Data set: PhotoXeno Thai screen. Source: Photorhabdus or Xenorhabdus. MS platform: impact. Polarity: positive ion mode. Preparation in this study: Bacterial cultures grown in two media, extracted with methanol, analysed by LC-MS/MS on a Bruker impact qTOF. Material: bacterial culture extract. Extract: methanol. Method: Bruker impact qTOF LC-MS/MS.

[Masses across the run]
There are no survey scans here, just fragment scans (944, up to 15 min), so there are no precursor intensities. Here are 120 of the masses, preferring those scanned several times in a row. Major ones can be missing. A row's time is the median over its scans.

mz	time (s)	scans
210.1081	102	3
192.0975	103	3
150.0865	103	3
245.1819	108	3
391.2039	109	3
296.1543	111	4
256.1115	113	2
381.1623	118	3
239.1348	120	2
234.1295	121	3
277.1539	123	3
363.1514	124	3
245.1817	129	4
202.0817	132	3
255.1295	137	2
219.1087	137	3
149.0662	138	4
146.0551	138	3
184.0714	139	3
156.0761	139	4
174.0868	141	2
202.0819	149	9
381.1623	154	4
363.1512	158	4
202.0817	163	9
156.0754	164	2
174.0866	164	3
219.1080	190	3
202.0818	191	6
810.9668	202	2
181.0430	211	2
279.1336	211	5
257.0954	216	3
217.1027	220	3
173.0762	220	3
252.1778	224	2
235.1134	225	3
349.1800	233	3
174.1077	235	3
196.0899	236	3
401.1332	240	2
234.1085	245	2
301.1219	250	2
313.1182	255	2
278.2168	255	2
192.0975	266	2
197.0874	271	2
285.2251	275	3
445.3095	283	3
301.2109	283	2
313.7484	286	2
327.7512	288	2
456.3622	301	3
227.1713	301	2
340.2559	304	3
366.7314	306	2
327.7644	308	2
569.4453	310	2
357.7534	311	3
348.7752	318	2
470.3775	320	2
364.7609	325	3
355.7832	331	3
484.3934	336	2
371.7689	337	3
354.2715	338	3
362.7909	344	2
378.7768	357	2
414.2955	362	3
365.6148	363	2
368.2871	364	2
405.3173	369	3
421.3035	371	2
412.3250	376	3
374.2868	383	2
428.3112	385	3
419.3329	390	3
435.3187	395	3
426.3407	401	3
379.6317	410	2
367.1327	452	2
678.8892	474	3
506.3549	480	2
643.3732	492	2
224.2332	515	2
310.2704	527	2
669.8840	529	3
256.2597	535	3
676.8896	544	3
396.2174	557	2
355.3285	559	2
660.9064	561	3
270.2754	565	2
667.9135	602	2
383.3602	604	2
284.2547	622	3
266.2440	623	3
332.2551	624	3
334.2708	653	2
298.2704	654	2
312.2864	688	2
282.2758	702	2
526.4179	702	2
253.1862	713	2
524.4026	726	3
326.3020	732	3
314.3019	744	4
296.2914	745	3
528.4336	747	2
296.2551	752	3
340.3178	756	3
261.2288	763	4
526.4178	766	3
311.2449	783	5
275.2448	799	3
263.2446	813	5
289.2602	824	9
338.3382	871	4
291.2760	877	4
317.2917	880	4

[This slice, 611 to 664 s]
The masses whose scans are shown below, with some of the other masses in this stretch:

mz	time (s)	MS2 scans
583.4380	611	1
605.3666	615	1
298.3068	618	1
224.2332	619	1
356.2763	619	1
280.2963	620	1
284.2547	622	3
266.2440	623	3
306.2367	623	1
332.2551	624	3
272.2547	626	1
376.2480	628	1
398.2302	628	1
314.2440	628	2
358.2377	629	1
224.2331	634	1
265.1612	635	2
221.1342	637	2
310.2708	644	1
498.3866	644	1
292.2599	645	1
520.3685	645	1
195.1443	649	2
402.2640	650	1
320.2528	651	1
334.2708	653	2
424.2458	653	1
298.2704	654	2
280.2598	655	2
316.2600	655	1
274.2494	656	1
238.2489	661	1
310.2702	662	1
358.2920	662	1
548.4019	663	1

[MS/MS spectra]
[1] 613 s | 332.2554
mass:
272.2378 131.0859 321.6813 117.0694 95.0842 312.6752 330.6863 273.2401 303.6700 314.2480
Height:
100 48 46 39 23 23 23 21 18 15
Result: Ion C21H34NO2+, likely [M+H]+ of C21H33NO2; structure open. (p = 0.70).
Peaks:
- 95.0842: C7H11+
- 117.0694: C9H9+
- 131.0859: C10H11+
- 272.2378: C19H30N+ (loss of C2H4O2)
- 314.2480: C21H32NO+ (loss of H2O)

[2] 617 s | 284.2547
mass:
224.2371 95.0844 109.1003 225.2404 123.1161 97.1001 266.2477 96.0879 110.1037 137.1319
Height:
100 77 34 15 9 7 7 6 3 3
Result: Best ion formula, uncertain: C17H34NO2+. (p = 0.61).
Peaks:
- 95.0844: C7H11+ (loss of C10H23NO2)
- 97.1001: C7H13+ (loss of C10H21NO2)
- 109.1003: C8H13+ (loss of C9H21NO2)
- 123.1161: C9H15+ (loss of C8H19NO2)
- 224.2371: C15H30N+ (loss of C2H4O2)
- 266.2477: C17H32NO+ (loss of H2O)

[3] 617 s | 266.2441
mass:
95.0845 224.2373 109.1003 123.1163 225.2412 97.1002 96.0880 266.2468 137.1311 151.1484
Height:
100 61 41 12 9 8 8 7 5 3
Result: Ion formula C17H32NO+; adduct and structure open. (p = 0.99).
Peaks:
- 95.0845: C7H11+ (loss of C10H21NO)
- 97.1002: C7H13+ (loss of C10H19NO)
- 109.1003: C8H13+ (loss of C9H19NO)
- 123.1163: C9H15+ (loss of C8H17NO)
- 137.1311: C10H17+ (loss of C7H15NO)
- 224.2373: C15H30N+ (loss of C2H2O)
- 266.2468: C17H32NO+ precursor

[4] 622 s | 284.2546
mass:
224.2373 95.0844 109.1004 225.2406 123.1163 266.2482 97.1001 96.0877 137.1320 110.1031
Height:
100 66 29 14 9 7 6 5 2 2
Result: Best ion formula, uncertain: C17H34NO2+. A better scan would help confirm this. (p = 0.88).
Peaks:
- 95.0844: C7H11+ (loss of C10H23NO2)
- 97.1001: C7H13+ (loss of C10H21NO2)
- 109.1004: C8H13+ (loss of C9H21NO2)
- 123.1163: C9H15+ (loss of C8H19NO2)
- 224.2373: C15H30N+ (loss of C2H4O2)
- 266.2482: C17H32NO+ (loss of H2O)

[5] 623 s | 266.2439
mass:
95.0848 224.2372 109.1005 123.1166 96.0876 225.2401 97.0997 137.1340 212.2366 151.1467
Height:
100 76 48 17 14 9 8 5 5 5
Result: Ion formula C17H32NO+; adduct and structure open. (p = 0.99).
Peaks:
- 95.0848: C7H11+ (loss of C10H21NO)
- 97.0997: C7H13+ (loss of C10H19NO)
- 109.1005: C8H13+ (loss of C9H19NO)
- 123.1166: C9H15+ (loss of C8H17NO)
- 151.1467: C11H19+ (loss of C6H13NO)
- 212.2366: C14H30N+ (loss of C3H2O)
- 224.2372: C15H30N+ (loss of C2H2O)

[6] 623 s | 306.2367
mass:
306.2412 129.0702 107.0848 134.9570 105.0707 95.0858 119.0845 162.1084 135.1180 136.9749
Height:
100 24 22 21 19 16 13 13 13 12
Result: Best ion formula, uncertain: C17H33NNaO2+. Another ion of the same compound would help confirm this.

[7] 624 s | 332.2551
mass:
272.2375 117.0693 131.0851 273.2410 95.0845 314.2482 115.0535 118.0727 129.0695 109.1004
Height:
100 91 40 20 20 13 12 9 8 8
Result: Ion C21H34NO2+, likely [M+H]+ of C21H33NO2; structure open. (p = 0.75).
Peaks:
- 95.0845: C7H11+
- 109.1004: C8H13+
- 115.0535: C9H7+
- 117.0693: C9H9+
- 129.0695: C10H9+
- 131.0851: C10H11+
- 272.2375: C19H30N+ (loss of C2H4O2)
- 314.2482: C21H32NO+ (loss of H2O)

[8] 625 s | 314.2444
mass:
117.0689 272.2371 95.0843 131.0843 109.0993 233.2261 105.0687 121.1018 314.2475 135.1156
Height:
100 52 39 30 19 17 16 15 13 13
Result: This mass peaks at the same time as that of scan 1, and together they fit one molecule, C21H33NO2, as [M+H]+ there and [M+H-H2O]+ here. That would make the ion C21H32NO+.
Peaks:
- 95.0843: C7H11+
- 105.0687: C8H9+
- 109.0993: C8H13+
- 117.0689: C9H9+ (loss of C12H23NO)
- 121.1018: C9H13+ (loss of C12H19NO)
- 131.0843: C10H11+ (loss of C11H21NO)
- 135.1156: C10H15+ (loss of C11H17NO)
- 233.2261: C17H29+ (loss of C4H3NO)
- 272.2371: C19H30N+ (loss of C2H2O)
- 314.2475: C21H32NO+ precursor

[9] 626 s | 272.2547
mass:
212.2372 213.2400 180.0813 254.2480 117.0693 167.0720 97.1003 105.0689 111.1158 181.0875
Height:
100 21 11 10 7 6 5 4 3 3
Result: Best ion formula, uncertain: C16H34NO2+. Another ion of the same compound would help confirm this. (p = 0.67).
Peaks:
- 97.1003: C7H13+ (loss of C9H21NO2)
- 212.2372: C14H30N+ (loss of C2H4O2)
- 254.2480: C16H32NO+ (loss of H2O)

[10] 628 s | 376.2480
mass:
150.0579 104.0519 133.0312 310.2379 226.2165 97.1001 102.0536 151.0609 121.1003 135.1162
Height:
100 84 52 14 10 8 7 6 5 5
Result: Ion C19H38NO4S+, likely [M+H]+ of C19H37NO4S; structure open. (p = 0.89). Likely class: Carboxylic acids and derivatives.
Peaks:
- 97.1001: C7H13+
- 102.0536: C4H8NO2+
- 104.0519: C4H10NS+
- 121.1003: C9H13+
- 133.0312: C5H9O2S+
- 135.1162: C10H15+
- 150.0579: C5H12NO2S+
- 226.2165: C14H28NO+ (loss of C5H10O3S)
- 310.2379: C18H32NO3+
Possible structures for C19H37NO4S [M+H]+ (probability):
- 3-hydroxytetradecanoyl methionine, CCCCCCCCCCCC(O)CC(=O)NC(CCSC)C(=O)O (in silico) (0.21)
- something else (0.79)

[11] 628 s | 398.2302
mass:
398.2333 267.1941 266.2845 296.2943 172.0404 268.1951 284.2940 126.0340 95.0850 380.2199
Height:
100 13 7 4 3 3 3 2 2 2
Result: Elutes with scan 10, and together they fit one molecule, C19H37NO4S, as [M+H]+ there and [M+Na]+ here. So this ion is probably C19H37NNaO4S+.
Peaks:
- 95.0850: C7H11+
- 266.2845: C18H36N+ (loss of CHNaO4S)
- 380.2199: C19H35NNaO3S+ (loss of H2O)
- 398.2333: C19H37NNaO4S+ precursor
Possible structures for C19H37NO4S [M+Na]+ (probability):
- 3-hydroxytetradecanoyl methionine, CCCCCCCCCCCC(O)CC(=O)NC(CCSC)C(=O)O (in silico) (0.21)
- something else (0.79)

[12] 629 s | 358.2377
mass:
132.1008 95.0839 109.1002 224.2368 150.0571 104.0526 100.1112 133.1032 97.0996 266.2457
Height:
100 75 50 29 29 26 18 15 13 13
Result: Comes out with scan 10, and together they fit one molecule, C19H37NO4S, as [M+H]+ there and [M+H-H2O]+ here. So this ion is probably C19H36NO3S+.
Peaks:
- 95.0839: C7H11+
- 97.0996: C7H13+
- 100.1112: C6H14N+
- 104.0526: C4H10NS+
- 109.1002: C8H13+
- 132.1008: C6H14NO2+
- 150.0571: C5H12NO2S+
- 224.2368: C15H30N+ (loss of C4H6O3S)
- 266.2457: C17H32NO+ (loss of C2H4O2S)

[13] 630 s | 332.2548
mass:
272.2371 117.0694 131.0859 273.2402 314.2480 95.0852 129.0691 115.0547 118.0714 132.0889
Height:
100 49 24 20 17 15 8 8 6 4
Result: Ion C21H34NO2+, likely [M+H]+ of C21H33NO2; structure open. (p = 0.74).
Peaks:
- 95.0852: C7H11+
- 115.0547: C9H7+
- 117.0694: C9H9+
- 129.0691: C10H9+
- 131.0859: C10H11+
- 272.2371: C19H30N+ (loss of C2H4O2)
- 314.2480: C21H32NO+ (loss of H2O)

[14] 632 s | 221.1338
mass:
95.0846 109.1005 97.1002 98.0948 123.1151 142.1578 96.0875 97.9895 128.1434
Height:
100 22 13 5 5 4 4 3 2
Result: By mass alone: 97.1002 C7H13+. Candidate ion formulas, none certain: C14H21S+ 0.47.

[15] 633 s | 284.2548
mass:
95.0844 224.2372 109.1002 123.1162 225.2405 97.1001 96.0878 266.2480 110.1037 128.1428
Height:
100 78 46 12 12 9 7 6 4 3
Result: Best ion formula, uncertain: C17H34NO2+. Another ion of the same compound would help confirm this. (p = 0.60).
Peaks:
- 95.0844: C7H11+ (loss of C10H23NO2)
- 97.1001: C7H13+ (loss of C10H21NO2)
- 109.1002: C8H13+ (loss of C9H21NO2)
- 123.1162: C9H15+ (loss of C8H19NO2)
- 224.2372: C15H30N+ (loss of C2H4O2)
- 266.2480: C17H32NO+ (loss of H2O)

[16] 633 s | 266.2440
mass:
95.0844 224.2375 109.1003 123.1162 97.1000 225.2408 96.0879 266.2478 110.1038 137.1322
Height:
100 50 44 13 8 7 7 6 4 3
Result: Ion formula C17H32NO+; adduct and structure open. (p = 0.99).
Peaks:
- 95.0844: C7H11+ (loss of C10H21NO)
- 97.1000: C7H13+ (loss of C10H19NO)
- 109.1003: C8H13+ (loss of C9H19NO)
- 123.1162: C9H15+ (loss of C8H17NO)
- 224.2375: C15H30N+ (loss of C2H2O)
- 266.2478: C17H32NO+ precursor

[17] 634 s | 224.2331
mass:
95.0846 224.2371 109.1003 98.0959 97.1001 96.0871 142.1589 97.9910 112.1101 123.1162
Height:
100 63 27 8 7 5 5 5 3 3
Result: Best ion formula, uncertain: C15H30N+. (p = 0.75).
Peaks:
- 95.0846: C7H11+ (loss of C8H19N)
- 97.1001: C7H13+ (loss of C8H17N)
- 98.0959: C6H12N+ (loss of C9H18)
- 109.1003: C8H13+ (loss of C7H17N)
- 142.1589: C9H20N+ (loss of C6H10)
- 224.2371: C15H30N+ precursor

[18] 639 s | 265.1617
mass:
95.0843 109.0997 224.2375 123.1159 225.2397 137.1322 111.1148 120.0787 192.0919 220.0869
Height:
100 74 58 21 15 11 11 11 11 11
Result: By mass alone: 137.1322 C10H17+, 111.1148 C8H15+.

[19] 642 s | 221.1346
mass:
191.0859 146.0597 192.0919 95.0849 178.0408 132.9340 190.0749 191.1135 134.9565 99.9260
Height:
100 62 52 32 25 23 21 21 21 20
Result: Not annotated.

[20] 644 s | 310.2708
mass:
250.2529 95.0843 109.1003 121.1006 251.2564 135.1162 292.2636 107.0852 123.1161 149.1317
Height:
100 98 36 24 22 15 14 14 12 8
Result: Best ion formula, uncertain: C19H36NO2+. (p = 0.73).
Peaks:
- 95.0843: C7H11+
- 107.0852: C8H11+
- 109.1003: C8H13+
- 121.1006: C9H13+ (loss of C10H23NO2)
- 123.1161: C9H15+ (loss of C10H21NO2)
- 135.1162: C10H15+ (loss of C9H21NO2)
- 149.1317: C11H17+ (loss of C8H19NO2)
- 250.2529: C17H32N+ (loss of C2H4O2)
- 292.2636: C19H34NO+ (loss of H2O)

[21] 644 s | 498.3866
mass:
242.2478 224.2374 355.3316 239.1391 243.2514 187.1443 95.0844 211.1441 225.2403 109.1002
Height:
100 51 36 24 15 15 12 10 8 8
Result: Candidate ion formulas, none certain: C27H52N3O5+ 0.42.

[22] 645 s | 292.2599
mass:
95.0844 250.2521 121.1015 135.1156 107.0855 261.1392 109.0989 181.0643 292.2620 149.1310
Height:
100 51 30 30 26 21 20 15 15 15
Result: Best ion formula, uncertain: C19H34NO+. (p = 0.57).
Peaks:
- 95.0844: C7H11+ (loss of C12H23NO)
- 107.0855: C8H11+ (loss of C11H23NO)
- 109.0989: C8H13+ (loss of C11H21NO)
- 121.1015: C9H13+ (loss of C10H21NO)
- 135.1156: C10H15+ (loss of C9H19NO)
- 149.1310: C11H17+ (loss of C8H17NO)
- 250.2521: C17H32N+ (loss of C2H2O)
- 292.2620: C19H34NO+ precursor

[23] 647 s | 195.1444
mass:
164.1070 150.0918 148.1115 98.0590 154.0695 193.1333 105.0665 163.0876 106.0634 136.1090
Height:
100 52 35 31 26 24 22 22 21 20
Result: Not annotated.

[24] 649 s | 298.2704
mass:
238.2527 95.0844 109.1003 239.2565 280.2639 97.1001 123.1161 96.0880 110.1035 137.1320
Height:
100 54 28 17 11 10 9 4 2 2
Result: Ion C18H36NO2+, likely [M+H]+ of C18H35NO2; structure open. (p = 0.73).
Peaks:
- 95.0844: C7H11+
- 97.1001: C7H13+
- 109.1003: C8H13+ (loss of C10H23NO2)
- 123.1161: C9H15+ (loss of C9H21NO2)
- 238.2527: C16H32N+ (loss of C2H4O2)
- 280.2639: C18H34NO+ (loss of H2O)
Possible structures for C18H35NO2 [M+H]+ (probability):
- CC(=O)NCCCCCCCC=CCCCCCCCO (in silico) (0.12)
- C=CCCCCCCCCCCCC(O)C(C)NC(C)=O (in silico) (0.03)
- something else (0.85)

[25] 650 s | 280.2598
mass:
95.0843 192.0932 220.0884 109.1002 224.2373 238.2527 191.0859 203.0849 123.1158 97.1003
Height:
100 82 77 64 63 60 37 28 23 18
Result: Comes out with scan 24, and the two masses fit one molecule, C18H35NO2, as [M+H]+ there and [M+H-H2O]+ here. From this scan alone: By mass alone: 97.1003 C7H13+.

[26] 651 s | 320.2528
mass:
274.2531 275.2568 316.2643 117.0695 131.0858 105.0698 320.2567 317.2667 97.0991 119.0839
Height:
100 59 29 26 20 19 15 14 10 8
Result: Comes out with scan 24, and together they fit one molecule, C18H35NO2, as [M+H]+ there and [M+Na]+ here. Going by this scan only: Best ion formula, uncertain: C20H34NO2+. A better scan would help confirm this. (p = 0.60).
Peaks:
- 97.0991: C7H13+
- 105.0698: C8H9+
- 117.0695: C9H9+
- 119.0839: C9H11+
- 131.0858: C10H11+ (loss of C10H23NO2)
- 274.2531: C19H32N+ (loss of CH2O2)
- 320.2567: C20H34NO2+ precursor

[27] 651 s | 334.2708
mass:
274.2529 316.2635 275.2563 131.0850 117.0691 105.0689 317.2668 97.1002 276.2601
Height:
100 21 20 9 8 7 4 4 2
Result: Ion C21H36NO2+, likely [M+H]+ of C21H35NO2; structure open. (p = 0.98). Likely class: Benzene and substituted derivatives.
Peaks:
- 105.0689: C8H9+
- 117.0691: C9H9+
- 131.0850: C10H11+
- 274.2529: C19H32N+ (loss of C2H4O2)
- 316.2635: C21H34NO+ (loss of H2O)

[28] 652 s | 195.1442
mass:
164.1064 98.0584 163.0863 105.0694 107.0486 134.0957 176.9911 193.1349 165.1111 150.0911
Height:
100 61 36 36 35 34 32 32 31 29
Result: No confident match or formula.

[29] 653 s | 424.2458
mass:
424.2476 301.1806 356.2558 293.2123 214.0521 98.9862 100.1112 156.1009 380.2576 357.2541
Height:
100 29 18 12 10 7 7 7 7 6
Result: Best ion formula, uncertain: C21H39NNaO4S+. A better scan would help confirm this. (p = 0.66).
Peaks:
- 98.9862: C2H4NaOS+
- 100.1112: C6H14N+
- 156.1009: C8H14NO2+
- 380.2576: C20H39NNaO2S+ (loss of CO2)
- 424.2476: C21H39NNaO4S+ precursor

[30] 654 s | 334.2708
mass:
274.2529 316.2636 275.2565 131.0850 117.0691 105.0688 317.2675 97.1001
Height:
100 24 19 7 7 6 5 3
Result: Ion C21H36NO2+, likely [M+H]+ of C21H35NO2; structure open. (p = 0.98). Likely class: Benzene and substituted derivatives.
Peaks:
- 105.0688: C8H9+
- 117.0691: C9H9+
- 131.0850: C10H11+
- 274.2529: C19H32N+ (loss of C2H4O2)
- 316.2636: C21H34NO+ (loss of H2O)

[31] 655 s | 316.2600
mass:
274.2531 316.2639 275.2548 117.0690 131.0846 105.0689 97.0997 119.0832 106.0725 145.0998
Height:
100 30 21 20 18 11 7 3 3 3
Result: Elutes with scan 27, and together they fit one molecule, C21H35NO2, as [M+H]+ there and [M+H-H2O]+ here. So this ion is probably C21H34NO+.
Peaks:
- 97.0997: C7H13+
- 105.0689: C8H9+
- 117.0690: C9H9+ (loss of C12H25NO)
- 131.0846: C10H11+ (loss of C11H23NO)
- 274.2531: C19H32N+ (loss of C2H2O)
- 316.2639: C21H34NO+ precursor

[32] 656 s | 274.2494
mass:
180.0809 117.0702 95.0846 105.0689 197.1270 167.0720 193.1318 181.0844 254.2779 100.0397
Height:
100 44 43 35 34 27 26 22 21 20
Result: Best ion formula, uncertain: C19H32N+. Possibly formed in the source.

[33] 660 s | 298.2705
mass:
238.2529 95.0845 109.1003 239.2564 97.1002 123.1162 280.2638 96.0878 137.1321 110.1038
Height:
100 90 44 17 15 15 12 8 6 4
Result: Ion C18H36NO2+, likely [M+H]+ of C18H35NO2; structure open. (p = 0.73).
Peaks:
- 95.0845: C7H11+
- 97.1002: C7H13+
- 109.1003: C8H13+ (loss of C10H23NO2)
- 123.1162: C9H15+ (loss of C9H21NO2)
- 137.1321: C10H17+ (loss of C8H19NO2)
- 238.2529: C16H32N+ (loss of C2H4O2)
- 280.2638: C18H34NO+ (loss of H2O)
Possible structures for C18H35NO2 [M+H]+ (probability):
- CC(=O)NCCCCCCCC=CCCCCCCCO (in silico) (0.12)
- C=CCCCCCCCCCCCC(O)C(C)NC(C)=O (in silico) (0.03)
- something else (0.85)

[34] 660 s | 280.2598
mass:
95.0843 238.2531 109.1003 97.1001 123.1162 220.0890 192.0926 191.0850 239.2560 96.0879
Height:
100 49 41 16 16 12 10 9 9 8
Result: Appears at about the same time as scan 24, and together they fit one molecule, C18H35NO2, as [M+H]+ there and [M+H-H2O]+ here. Without that clue: By mass alone: 97.1001 C7H13+. Candidate ion formulas, none certain: C18H34NO+ 0.27.

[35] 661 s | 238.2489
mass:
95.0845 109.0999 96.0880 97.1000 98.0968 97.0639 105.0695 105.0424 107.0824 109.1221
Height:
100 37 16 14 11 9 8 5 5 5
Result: Best ion formula, uncertain: C16H32N+. Possibly formed in the source. (p = 0.50).
Peaks:
- 95.0845: C7H11+ (loss of C9H21N)
- 97.1000: C7H13+ (loss of C9H19N)
- 98.0968: C6H12N+ (loss of C10H20)
- 109.0999: C8H13+ (loss of C8H19N)

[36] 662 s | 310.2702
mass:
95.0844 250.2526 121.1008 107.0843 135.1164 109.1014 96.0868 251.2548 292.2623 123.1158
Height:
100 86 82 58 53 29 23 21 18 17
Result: Best ion formula, uncertain: C19H36NO2+. (p = 0.73).
Peaks:
- 95.0844: C7H11+
- 107.0843: C8H11+
- 109.1014: C8H13+
- 121.1008: C9H13+ (loss of C10H23NO2)
- 123.1158: C9H15+ (loss of C10H21NO2)
- 135.1164: C10H15+ (loss of C9H21NO2)
- 250.2526: C17H32N+ (loss of C2H4O2)
- 292.2623: C19H34NO+ (loss of H2O)

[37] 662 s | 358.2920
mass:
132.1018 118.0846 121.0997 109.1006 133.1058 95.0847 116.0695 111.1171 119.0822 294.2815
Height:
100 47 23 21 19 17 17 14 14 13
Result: Best ion formula, uncertain: C20H40NO4+. (p = 0.88).
Peaks:
- 95.0847: C7H11+
- 109.1006: C8H13+
- 111.1171: C8H15+
- 116.0695: C5H10NO2+
- 118.0846: C5H12NO2+
- 121.0997: C9H13+
- 132.1018: C6H14NO2+

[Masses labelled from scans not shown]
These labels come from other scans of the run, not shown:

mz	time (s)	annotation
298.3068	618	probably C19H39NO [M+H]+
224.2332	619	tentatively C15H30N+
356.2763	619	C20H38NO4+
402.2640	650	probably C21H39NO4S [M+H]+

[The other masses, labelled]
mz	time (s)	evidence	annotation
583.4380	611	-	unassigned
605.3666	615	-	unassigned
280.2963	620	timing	probably [M+H-H2O]+ of the molecule that gives 298.3068 (C19H39NO)
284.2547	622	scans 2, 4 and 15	tentatively C17H34NO2+
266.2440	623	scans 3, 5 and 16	C17H32NO+
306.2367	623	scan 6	tentatively C17H33NNaO2+
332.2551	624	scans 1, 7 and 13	probably C21H33NO2 [M+H]+
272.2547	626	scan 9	tentatively C16H34NO2+
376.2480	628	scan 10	probably C19H37NO4S [M+H]+
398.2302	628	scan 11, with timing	probably [M+Na]+ of the molecule that gives 376.2480 (C19H37NO4S)
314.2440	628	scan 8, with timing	probably [M+H-H2O]+ of the molecule that gives 332.2551 (C21H33NO2)
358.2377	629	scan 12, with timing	probably [M+H-H2O]+ of the molecule that gives 376.2480 (C19H37NO4S)
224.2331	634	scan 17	tentatively C15H30N+
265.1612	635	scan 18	unassigned
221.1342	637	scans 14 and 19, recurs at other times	unassigned (perhaps background, or a peak's tail)
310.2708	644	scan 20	tentatively C19H36NO2+
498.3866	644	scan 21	unassigned
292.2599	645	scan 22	tentatively C19H34NO+
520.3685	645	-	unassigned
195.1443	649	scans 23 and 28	unassigned
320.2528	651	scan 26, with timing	tentatively C20H34NO2+, though it may just be [M+Na]+ of the molecule that gives 298.2704 (C18H35NO2)
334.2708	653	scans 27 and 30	probably C21H35NO2 [M+H]+
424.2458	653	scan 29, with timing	probably [M+Na]+ of the molecule that gives 402.2640 (C21H39NO4S)
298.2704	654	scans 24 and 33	probably C18H35NO2 [M+H]+
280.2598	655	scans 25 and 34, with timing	probably [M+H-H2O]+ of the molecule that gives 298.2704 (C18H35NO2)
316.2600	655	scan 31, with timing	probably [M+H-H2O]+ of the molecule that gives 334.2708 (C21H35NO2)
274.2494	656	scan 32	tentatively C19H32N+
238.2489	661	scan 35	tentatively C16H32N+
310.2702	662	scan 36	tentatively C19H36NO2+
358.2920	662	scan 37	tentatively C20H40NO4+
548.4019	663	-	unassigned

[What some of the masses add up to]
- At 618 s, 2 masses probably come from one molecule, C19H39NO: 298.3068 [M+H]+ and 280.2963 [M+H-H2O]+.
- At 624 s, 2 masses probably come from one molecule, C21H33NO2: 332.2551 [M+H]+ and 314.2440 [M+H-H2O]+.
- At 628 s, 3 masses probably come from one molecule, C19H37NO4S: 376.2480 [M+H]+, 398.2302 [M+Na]+ and 358.2377 [M+H-H2O]+.
- At 650 s, 2 masses probably come from one molecule, C21H39NO4S: 402.2640 [M+H]+ and 424.2458 [M+Na]+.
- At 653 s, 2 masses probably come from one molecule, C21H35NO2: 334.2708 [M+H]+ and 316.2600 [M+H-H2O]+.
- At 654 s, 2 masses probably come from one molecule, C18H35NO2: 298.2704 [M+H]+ and 280.2598 [M+H-H2O]+.